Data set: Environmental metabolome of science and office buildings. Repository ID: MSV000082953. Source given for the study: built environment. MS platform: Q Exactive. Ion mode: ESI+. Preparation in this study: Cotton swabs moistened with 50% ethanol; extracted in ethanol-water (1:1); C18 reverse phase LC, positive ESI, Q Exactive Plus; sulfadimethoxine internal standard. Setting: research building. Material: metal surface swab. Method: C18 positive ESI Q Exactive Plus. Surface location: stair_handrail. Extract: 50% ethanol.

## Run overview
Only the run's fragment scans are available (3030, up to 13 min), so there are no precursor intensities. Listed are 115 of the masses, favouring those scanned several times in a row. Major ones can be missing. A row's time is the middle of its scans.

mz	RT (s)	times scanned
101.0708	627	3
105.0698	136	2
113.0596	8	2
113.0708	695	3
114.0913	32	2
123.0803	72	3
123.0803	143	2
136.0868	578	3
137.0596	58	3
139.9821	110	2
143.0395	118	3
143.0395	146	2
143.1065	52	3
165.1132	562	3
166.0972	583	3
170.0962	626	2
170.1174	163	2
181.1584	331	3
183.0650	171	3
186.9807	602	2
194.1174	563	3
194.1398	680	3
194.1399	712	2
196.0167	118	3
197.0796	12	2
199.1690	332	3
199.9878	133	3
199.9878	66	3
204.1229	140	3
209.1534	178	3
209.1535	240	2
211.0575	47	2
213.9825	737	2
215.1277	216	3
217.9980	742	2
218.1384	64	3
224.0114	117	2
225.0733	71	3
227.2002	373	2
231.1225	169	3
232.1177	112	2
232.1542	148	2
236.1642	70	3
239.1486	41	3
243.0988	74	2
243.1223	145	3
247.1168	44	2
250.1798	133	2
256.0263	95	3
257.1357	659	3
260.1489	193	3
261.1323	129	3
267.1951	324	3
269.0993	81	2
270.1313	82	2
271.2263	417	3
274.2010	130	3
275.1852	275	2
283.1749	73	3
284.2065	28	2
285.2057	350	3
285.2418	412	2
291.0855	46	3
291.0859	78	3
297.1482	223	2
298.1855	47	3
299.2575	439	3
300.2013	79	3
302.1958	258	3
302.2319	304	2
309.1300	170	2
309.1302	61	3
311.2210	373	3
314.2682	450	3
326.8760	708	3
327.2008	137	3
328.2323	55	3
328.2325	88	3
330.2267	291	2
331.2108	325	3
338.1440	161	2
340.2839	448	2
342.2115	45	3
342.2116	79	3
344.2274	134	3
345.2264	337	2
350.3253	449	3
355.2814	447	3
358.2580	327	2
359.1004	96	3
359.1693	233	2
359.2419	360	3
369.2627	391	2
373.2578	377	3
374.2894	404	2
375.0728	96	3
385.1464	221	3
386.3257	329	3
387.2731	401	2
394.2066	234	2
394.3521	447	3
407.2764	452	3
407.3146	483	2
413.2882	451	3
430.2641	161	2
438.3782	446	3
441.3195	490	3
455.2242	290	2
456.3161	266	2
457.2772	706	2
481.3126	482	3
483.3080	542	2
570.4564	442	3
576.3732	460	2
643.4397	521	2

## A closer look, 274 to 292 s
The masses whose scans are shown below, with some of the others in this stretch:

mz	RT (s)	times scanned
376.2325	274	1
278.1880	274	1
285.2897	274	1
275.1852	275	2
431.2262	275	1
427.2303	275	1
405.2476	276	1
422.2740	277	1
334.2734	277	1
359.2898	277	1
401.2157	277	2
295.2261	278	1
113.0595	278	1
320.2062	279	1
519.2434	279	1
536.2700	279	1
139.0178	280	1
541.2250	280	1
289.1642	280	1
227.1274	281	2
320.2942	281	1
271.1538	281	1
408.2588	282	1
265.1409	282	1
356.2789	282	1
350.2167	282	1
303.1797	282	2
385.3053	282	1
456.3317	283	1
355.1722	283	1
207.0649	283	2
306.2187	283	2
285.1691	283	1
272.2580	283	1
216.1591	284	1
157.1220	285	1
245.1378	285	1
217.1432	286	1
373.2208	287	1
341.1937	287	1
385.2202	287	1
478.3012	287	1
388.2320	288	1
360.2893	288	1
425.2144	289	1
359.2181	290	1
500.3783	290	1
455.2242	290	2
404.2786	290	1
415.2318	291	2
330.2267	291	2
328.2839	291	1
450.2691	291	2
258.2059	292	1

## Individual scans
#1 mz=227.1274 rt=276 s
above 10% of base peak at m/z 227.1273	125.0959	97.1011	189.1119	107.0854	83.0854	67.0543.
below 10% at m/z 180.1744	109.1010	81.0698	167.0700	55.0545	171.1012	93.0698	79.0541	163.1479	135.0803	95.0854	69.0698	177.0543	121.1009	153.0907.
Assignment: Composition C12H19O4+; not identified further. Possibly formed in the source.
Annotated peaks: 55.0545 C4H7+; 67.0543 C5H7+; 69.0698 C5H9+; 79.0541 C6H7+; 81.0698 C6H9+; 83.0854 C6H11+; 93.0698 C7H9+; 95.0854 C7H11+; 97.1011 C7H13+; 107.0854 C8H11+; 109.1010 C8H13+; 121.1009 C9H13+; 125.0959 C8H13O+; 135.0803 C9H11O+ (loss of C3H8O3); 153.0907 C9H13O2+ (loss of C3H6O2); 167.0700 C9H11O3+ (loss of C3H8O); 171.1012 C9H15O3+ (loss of C3H4O); 189.1119 C9H17O4+ (loss of C3H2); 227.1273 C12H19O4+ precursor

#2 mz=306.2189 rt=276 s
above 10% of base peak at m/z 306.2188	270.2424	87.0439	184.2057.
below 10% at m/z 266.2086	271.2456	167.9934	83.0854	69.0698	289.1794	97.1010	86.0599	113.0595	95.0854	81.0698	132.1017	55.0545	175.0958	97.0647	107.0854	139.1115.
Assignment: Ion formula probably C17H33KNO+. This ion alone may not settle the call.

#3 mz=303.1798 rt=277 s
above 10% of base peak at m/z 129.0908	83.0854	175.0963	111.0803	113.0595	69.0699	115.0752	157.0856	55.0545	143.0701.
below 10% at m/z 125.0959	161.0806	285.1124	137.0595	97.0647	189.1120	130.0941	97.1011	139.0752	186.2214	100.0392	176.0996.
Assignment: Ion C15H27O6+, likely [M+H]+ of C15H26O6; structure open.
Annotated peaks: 55.0545 C4H7+; 69.0699 C5H9+; 83.0854 C6H11+; 97.0647 C6H9O+; 97.1011 C7H13+; 111.0803 C7H11O+; 113.0595 C6H9O2+; 115.0752 C6H11O2+; 125.0959 C8H13O+; 129.0908 C7H13O2+; 137.0595 C8H9O2+; 143.0701 C7H11O3+; 157.0856 C8H13O3+; 161.0806 C7H13O4+; 175.0963 C8H15O4+; 189.1120 C9H17O4+

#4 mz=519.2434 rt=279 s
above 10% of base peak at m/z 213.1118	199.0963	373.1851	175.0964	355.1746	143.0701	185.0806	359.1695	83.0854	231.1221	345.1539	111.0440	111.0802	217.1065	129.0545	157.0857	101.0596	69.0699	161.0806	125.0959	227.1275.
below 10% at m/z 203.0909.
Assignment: Ion formula probably C24H39O12+.
Annotated peaks: 69.0699 C5H9+; 83.0854 C6H11+; 101.0596 C5H9O2+; 111.0440 C6H7O2+; 111.0802 C7H11O+; 125.0959 C8H13O+; 129.0545 C6H9O3+; 143.0701 C7H11O3+; 157.0857 C8H13O3+; 161.0806 C7H13O4+; 175.0964 C8H15O4+; 185.0806 C9H13O4+; 199.0963 C10H15O4+; 203.0909 C9H15O5+; 213.1118 C11H17O4+; 217.1065 C10H17O5+; 227.1275 C12H19O4+; 231.1221 C11H19O5+; 345.1539 C16H25O8+; 355.1746 C18H27O7+; 359.1695 C17H27O8+; 373.1851 C18H29O8+

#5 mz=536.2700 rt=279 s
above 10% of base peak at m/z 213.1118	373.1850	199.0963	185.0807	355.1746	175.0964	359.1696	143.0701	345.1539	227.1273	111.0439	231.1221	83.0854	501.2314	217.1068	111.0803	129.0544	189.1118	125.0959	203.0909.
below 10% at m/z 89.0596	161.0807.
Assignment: Ion formula probably C24H42NO12+.
Annotated peaks: 83.0854 C6H11+; 89.0596 C4H9O2+; 111.0439 C6H7O2+; 111.0803 C7H11O+; 125.0959 C8H13O+; 129.0544 C6H9O3+; 143.0701 C7H11O3+; 161.0807 C7H13O4+; 175.0964 C8H15O4+; 185.0807 C9H13O4+; 189.1118 C9H17O4+; 199.0963 C10H15O4+; 203.0909 C9H15O5+; 213.1118 C11H17O4+; 217.1068 C10H17O5+; 227.1273 C12H19O4+; 231.1221 C11H19O5+; 345.1539 C16H25O8+; 355.1746 C18H27O7+; 359.1696 C17H27O8+; 373.1850 C18H29O8+; 501.2314 C24H37O11+ (loss of H2O + NH3)

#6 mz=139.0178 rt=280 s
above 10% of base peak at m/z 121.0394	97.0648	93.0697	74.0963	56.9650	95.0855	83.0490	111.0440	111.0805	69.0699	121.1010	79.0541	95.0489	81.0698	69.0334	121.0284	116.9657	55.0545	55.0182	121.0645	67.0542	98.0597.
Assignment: Low-mass fragments fit 55.0545 C4H7+. Formula: undetermined. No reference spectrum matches.

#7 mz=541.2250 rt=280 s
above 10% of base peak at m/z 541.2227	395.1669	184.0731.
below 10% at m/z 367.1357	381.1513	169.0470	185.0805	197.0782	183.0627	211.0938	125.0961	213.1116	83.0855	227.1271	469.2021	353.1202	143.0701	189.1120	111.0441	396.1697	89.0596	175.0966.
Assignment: Precursor loses C6H10O4 to 395.1669. Low-mass fragments fit 143.0701 C7H11O3+, 125.0961 C8H13O+, 111.0441 C6H7O2+, 89.0596 C4H9O2+, 83.0855 C6H11+. Candidate ion formulas, none certain: C24H38NaO12+, score 0.44. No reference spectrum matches.

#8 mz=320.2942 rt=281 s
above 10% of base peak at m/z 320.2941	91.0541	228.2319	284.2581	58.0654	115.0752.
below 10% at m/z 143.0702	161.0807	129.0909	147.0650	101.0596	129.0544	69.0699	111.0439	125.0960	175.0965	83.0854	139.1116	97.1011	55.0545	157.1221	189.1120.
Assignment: Composition C21H38NO+; not identified further. Likely class: Benzene and substituted derivatives.
Structure candidates for C21H38NO [M]+, most likely first: benzyl-(2-hydroxydodecyl)-dimethylazanium, CCCCCCCCCCC(O)C[N+](C)(C)Cc1ccccc1 0.21; benzyl-(5-hydroxydodecyl)-dimethylazanium, CCCCCCCC(O)CCCC[N+](C)(C)Cc1ccccc1 0.15; benzyl-(7-hydroxydodecyl)-dimethylazanium, CCCCCC(O)CCCCCC[N+](C)(C)Cc1ccccc1 0.14; none of these 0.50
Annotated peaks: 55.0545 C4H7+; 58.0654 C3H8N+; 69.0699 C5H9+; 83.0854 C6H11+; 91.0541 C7H7+; 97.1011 C7H13+; 125.0960 C8H13O+; 139.1116 C9H15O+; 228.2319 C14H30NO+ (loss of C7H8); 320.2941 C21H38NO+ precursor

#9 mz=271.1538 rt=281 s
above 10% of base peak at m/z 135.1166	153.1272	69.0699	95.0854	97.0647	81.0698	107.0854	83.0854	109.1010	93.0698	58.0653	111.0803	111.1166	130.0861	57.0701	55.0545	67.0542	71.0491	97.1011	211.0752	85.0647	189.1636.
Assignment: Composition C14H23O5+; not identified further.
Annotated peaks: 55.0545 C4H7+; 57.0701 C4H9+; 67.0542 C5H7+; 69.0699 C5H9+; 71.0491 C4H7O+; 81.0698 C6H9+; 83.0854 C6H11+; 85.0647 C5H9O+; 93.0698 C7H9+; 95.0854 C7H11+; 97.0647 C6H9O+; 97.1011 C7H13+; 107.0854 C8H11+; 109.1010 C8H13+; 111.0803 C7H11O+; 111.1166 C8H15+; 135.1166 C10H15+; 153.1272 C10H17O+

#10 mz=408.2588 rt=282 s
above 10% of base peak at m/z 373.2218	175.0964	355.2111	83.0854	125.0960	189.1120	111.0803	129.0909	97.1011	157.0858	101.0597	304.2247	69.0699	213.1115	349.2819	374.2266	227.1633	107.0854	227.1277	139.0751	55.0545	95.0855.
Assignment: Ion formula probably C19H38NO8+.
Annotated peaks: 55.0545 C4H7+; 69.0699 C5H9+; 83.0854 C6H11+; 95.0855 C7H11+; 97.1011 C7H13+; 101.0597 C5H9O2+; 107.0854 C8H11+; 111.0803 C7H11O+; 125.0960 C8H13O+; 129.0909 C7H13O2+; 139.0751 C8H11O2+; 157.0858 C8H13O3+; 175.0964 C8H15O4+; 189.1120 C9H17O4+; 213.1115 C11H17O4+; 227.1633 C13H23O3+; 355.2111 C19H31O6+ (loss of 2 H2O + NH3); 373.2218 C19H33O7+ (loss of H2O + NH3)

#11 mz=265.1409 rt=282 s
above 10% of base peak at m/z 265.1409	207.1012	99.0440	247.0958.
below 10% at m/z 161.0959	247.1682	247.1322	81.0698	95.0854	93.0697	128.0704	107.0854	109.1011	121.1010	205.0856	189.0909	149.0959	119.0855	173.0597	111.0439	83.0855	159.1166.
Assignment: Composition C13H22NaO4+; not identified further. This ion alone may not settle the call.
Annotated peaks: 81.0698 C6H9+; 83.0855 C6H11+; 93.0697 C7H9+; 95.0854 C7H11+; 99.0440 C5H7O2+; 107.0854 C8H11+; 109.1011 C8H13+; 111.0439 C6H7O2+; 119.0855 C9H11+; 121.1010 C9H13+; 149.0959 C10H13O+; 159.1166 C12H15+; 161.0959 C11H13O+; 265.1409 C13H22NaO4+ precursor

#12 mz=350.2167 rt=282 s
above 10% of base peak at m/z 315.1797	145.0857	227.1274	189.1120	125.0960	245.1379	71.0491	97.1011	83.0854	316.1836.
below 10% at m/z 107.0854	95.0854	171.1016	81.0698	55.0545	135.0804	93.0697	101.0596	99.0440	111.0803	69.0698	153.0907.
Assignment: Ion formula probably C16H32NO7+.
Annotated peaks: 55.0545 C4H7+; 69.0698 C5H9+; 71.0491 C4H7O+; 81.0698 C6H9+; 83.0854 C6H11+; 93.0697 C7H9+; 95.0854 C7H11+; 97.1011 C7H13+; 99.0440 C5H7O2+; 101.0596 C5H9O2+; 107.0854 C8H11+; 111.0803 C7H11O+; 125.0960 C8H13O+; 135.0804 C9H11O+; 145.0857 C7H13O3+; 153.0907 C9H13O2+; 171.1016 C9H15O3+; 189.1120 C9H17O4+; 245.1379 C12H21O5+; 315.1797 C16H27O6+ (loss of H2O + NH3)

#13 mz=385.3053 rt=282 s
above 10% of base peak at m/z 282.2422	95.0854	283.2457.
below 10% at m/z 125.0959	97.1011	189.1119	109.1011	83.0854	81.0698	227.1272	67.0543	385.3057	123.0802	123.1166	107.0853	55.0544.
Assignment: Ion C21H41N2O4+, likely [M+H]+ of C21H40N2O4; structure open. Likely class: Carboxylic acids and derivatives.
Annotated peaks: 95.0854 C7H11+; 97.1011 C7H13+; 125.0959 C8H13O+; 189.1119 C9H17O4+; 282.2422 C17H32NO2+; 385.3057 C21H41N2O4+ precursor

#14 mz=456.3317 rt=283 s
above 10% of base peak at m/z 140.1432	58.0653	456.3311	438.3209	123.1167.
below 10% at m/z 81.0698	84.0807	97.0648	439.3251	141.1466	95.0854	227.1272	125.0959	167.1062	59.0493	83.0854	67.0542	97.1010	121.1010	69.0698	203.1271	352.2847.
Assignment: Ion C25H46NO6+, likely [M+H]+ of C25H45NO6; structure open.
Annotated peaks: 58.0653 C3H8N+; 81.0698 C6H9+; 84.0807 C5H10N+; 95.0854 C7H11+; 97.0648 C6H9O+; 123.1167 C9H15+; 140.1432 C9H18N+; 438.3209 C25H44NO5+ (loss of H2O); 456.3311 C25H46NO6+ precursor

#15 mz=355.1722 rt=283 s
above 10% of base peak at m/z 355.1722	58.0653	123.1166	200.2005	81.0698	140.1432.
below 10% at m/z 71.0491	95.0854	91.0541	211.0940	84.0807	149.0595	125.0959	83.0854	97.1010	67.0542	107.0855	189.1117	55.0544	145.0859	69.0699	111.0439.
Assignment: Ion formula probably C16H28NaO7+.

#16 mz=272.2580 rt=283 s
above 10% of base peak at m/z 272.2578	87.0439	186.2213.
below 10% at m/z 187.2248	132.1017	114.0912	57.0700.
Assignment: [M]+ of C16H34NO2; probably 3-carboxypropyl-decyl-dimethylazanium, CCCCCCCCCC[N+](C)(C)CCCC(=O)O or a near isomer. Likely class: Fatty Acyls.
Annotated peaks: 87.0439 C4H7O2+; 132.1017 C6H14NO2+; 186.2213 C12H28N+ (loss of C4H6O2); 272.2578 C16H34NO2+ precursor

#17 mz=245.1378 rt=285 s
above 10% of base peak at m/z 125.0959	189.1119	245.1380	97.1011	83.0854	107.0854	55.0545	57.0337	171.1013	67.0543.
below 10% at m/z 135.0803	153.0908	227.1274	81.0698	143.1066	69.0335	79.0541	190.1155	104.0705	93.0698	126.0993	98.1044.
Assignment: Composition C12H21O5+; not identified further.
Annotated peaks: 55.0545 C4H7+; 57.0337 C3H5O+; 67.0543 C5H7+; 69.0335 C4H5O+; 79.0541 C6H7+; 81.0698 C6H9+; 83.0854 C6H11+; 93.0698 C7H9+; 97.1011 C7H13+; 107.0854 C8H11+; 125.0959 C8H13O+; 135.0803 C9H11O+; 143.1066 C8H15O2+; 153.0908 C9H13O2+ (loss of C3H8O3); 171.1013 C9H15O3+ (loss of C3H6O2); 189.1119 C9H17O4+ (loss of C3H4O); 227.1274 C12H19O4+ (loss of H2O); 245.1380 C12H21O5+ precursor

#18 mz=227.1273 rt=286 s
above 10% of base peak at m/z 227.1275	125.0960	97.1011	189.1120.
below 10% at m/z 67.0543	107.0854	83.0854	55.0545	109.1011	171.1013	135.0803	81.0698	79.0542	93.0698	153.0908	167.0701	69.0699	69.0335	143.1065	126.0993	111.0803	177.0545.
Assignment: Composition C12H19O4+; not identified further. Possibly formed in the source.
Annotated peaks: 55.0545 C4H7+; 67.0543 C5H7+; 69.0335 C4H5O+; 69.0699 C5H9+; 79.0542 C6H7+; 81.0698 C6H9+; 83.0854 C6H11+; 93.0698 C7H9+; 97.1011 C7H13+; 107.0854 C8H11+; 109.1011 C8H13+; 125.0960 C8H13O+; 135.0803 C9H11O+ (loss of C3H8O3); 143.1065 C8H15O2+ (loss of C4H4O2); 153.0908 C9H13O2+ (loss of C3H6O2); 167.0701 C9H11O3+ (loss of C3H8O); 171.1013 C9H15O3+ (loss of C3H4O); 189.1120 C9H17O4+ (loss of C3H2); 227.1275 C12H19O4+ precursor

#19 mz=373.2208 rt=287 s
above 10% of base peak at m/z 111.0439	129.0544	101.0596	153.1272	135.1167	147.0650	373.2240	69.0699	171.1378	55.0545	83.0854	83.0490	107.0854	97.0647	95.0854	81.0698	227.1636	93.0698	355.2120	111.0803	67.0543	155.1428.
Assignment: Ion formula probably C19H33O7+. A better scan would help confirm this.
Annotated peaks: 55.0545 C4H7+; 67.0543 C5H7+; 69.0699 C5H9+; 81.0698 C6H9+; 83.0490 C5H7O+; 83.0854 C6H11+; 93.0698 C7H9+; 95.0854 C7H11+; 97.0647 C6H9O+; 101.0596 C5H9O2+; 107.0854 C8H11+; 111.0439 C6H7O2+; 111.0803 C7H11O+; 129.0544 C6H9O3+; 135.1167 C10H15+; 147.0650 C6H11O4+; 153.1272 C10H17O+; 155.1428 C10H19O+; 171.1378 C10H19O2+; 227.1636 C13H23O3+; 355.2120 C19H31O6+ (loss of H2O); 373.2240 C19H33O7+ precursor

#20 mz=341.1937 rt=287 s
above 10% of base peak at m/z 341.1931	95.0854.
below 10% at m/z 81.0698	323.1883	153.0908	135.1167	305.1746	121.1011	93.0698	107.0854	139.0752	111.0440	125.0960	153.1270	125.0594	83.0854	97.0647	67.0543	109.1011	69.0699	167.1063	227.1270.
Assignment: Low-mass fragments fit 153.1270 C10H17O+, 135.1167 C10H15+, 125.0960 C8H13O+, 125.0594 C7H9O2+, 121.1011 C9H13+, 111.0440 C6H7O2+, 109.1011 C8H13+, 107.0854 C8H11+, 97.0647 C6H9O+, 95.0854 C7H11+, 93.0698 C7H9+, 83.0854 C6H11+, 81.0698 C6H9+, 69.0699 C5H9+, 67.0543 C5H7+. Formula: undetermined. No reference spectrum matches.

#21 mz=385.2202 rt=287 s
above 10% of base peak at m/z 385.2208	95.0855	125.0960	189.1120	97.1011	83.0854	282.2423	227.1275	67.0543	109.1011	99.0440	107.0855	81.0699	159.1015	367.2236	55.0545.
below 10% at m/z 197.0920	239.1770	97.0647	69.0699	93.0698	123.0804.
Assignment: Ion formula probably C20H33O7+. This ion alone may not settle the call.
Annotated peaks: 55.0545 C4H7+; 67.0543 C5H7+; 69.0699 C5H9+; 81.0699 C6H9+; 83.0854 C6H11+; 93.0698 C7H9+; 95.0855 C7H11+; 97.0647 C6H9O+; 97.1011 C7H13+; 99.0440 C5H7O2+; 107.0855 C8H11+; 109.1011 C8H13+; 123.0804 C8H11O+; 125.0960 C8H13O+; 159.1015 C8H15O3+; 189.1120 C9H17O4+; 227.1275 C12H19O4+; 385.2208 C20H33O7+ precursor

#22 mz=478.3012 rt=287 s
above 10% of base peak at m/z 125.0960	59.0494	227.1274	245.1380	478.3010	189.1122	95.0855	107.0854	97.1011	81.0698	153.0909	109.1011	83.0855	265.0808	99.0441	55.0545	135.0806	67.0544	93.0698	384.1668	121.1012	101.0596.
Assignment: Ion formula probably C23H44NO9+. A better scan would help confirm this.
Annotated peaks: 55.0545 C4H7+; 59.0494 C3H7O+; 67.0544 C5H7+; 81.0698 C6H9+; 83.0855 C6H11+; 93.0698 C7H9+; 95.0855 C7H11+; 97.1011 C7H13+; 99.0441 C5H7O2+; 101.0596 C5H9O2+; 107.0854 C8H11+; 109.1011 C8H13+; 121.1012 C9H13+; 125.0960 C8H13O+; 135.0806 C9H11O+; 153.0909 C9H13O2+; 189.1122 C9H17O4+; 227.1274 C12H19O4+; 245.1380 C12H21O5+; 478.3010 C23H44NO9+ precursor

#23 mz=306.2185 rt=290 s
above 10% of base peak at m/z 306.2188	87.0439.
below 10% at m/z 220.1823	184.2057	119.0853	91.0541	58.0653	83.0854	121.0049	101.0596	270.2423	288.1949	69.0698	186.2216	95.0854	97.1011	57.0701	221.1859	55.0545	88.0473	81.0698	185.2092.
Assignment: Low-mass fragments fit 119.0853 C9H11+, 101.0596 C5H9O2+, 91.0541 C7H7+, 87.0439 C4H7O2+, 83.0854 C6H11+, 69.0698 C5H9+, 58.0653 C3H8N+. Formula: undetermined. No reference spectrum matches.

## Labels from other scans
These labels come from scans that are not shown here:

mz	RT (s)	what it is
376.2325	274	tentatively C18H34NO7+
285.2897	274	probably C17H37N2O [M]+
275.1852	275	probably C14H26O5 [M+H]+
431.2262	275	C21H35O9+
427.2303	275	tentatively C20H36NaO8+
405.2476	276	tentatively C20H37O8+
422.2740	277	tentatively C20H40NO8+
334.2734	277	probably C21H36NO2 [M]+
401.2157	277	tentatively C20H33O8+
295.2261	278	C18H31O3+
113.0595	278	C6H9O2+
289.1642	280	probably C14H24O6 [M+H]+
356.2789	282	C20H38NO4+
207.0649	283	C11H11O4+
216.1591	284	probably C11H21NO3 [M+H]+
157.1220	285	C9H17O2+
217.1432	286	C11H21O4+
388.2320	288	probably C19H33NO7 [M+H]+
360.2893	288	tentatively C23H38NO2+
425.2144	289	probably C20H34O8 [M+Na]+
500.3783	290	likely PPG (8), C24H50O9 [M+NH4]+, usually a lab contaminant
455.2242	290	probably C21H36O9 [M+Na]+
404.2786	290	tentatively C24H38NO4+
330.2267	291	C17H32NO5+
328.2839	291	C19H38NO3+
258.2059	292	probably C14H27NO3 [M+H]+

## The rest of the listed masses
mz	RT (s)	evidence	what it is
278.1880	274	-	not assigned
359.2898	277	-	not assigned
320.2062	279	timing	probably [M+NH4]+ of the molecule that gives 303.1797 (C15H26O6)
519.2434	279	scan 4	tentatively C24H39O12+
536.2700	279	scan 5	tentatively C24H42NO12+
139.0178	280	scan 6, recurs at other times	not assigned (perhaps background, or a peak's tail)
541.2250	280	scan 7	not assigned
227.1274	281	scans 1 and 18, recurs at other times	C12H19O4+ (perhaps background, or a peak's tail)
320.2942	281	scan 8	C21H38NO+
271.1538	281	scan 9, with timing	probably [M+H-H2O]+ of the molecule that gives 289.1642 (C14H24O6)
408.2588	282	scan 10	tentatively C19H38NO8+
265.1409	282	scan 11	probably C13H22NaO4+
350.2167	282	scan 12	tentatively C16H32NO7+
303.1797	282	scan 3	probably C15H26O6 [M+H]+
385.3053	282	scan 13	probably C21H40N2O4 [M+H]+
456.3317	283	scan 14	probably C25H45NO6 [M+H]+
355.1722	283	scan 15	tentatively C16H28NaO7+
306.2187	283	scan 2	tentatively C17H33KNO+
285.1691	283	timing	probably [M+H-H2O]+ of the molecule that gives 303.1797 (C15H26O6)
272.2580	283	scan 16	likely 3-carboxypropyl-decyl-dimethylazanium or an isomer, C16H34NO2 [M]+, usually a lab contaminant
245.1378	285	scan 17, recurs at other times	C12H21O5+ (perhaps background, or a peak's tail)
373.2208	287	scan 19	tentatively C19H33O7+
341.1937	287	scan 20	not assigned
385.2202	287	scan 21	tentatively C20H33O7+
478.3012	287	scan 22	tentatively C23H44NO9+
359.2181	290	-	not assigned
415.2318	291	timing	probably [M+H-H2O]+ of the molecule that gives 455.2242 (C21H36O9)
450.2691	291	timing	probably [M+NH4]+ of the molecule that gives 455.2242 (C21H36O9)

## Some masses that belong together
- At 280 s, 2 masses probably come from one molecule, C14H24O6: 289.1642 [M+H]+ and 271.1538 [M+H-H2O]+.
- At 282 s, 3 masses probably come from one molecule, C15H26O6: 303.1797 [M+H]+, 320.2062 [M+NH4]+ and 285.1691 [M+H-H2O]+.
- At 290 s, 3 masses probably come from one molecule, C21H36O9: 455.2242 [M+Na]+, 450.2691 [M+NH4]+ and 415.2318 [M+H-H2O]+.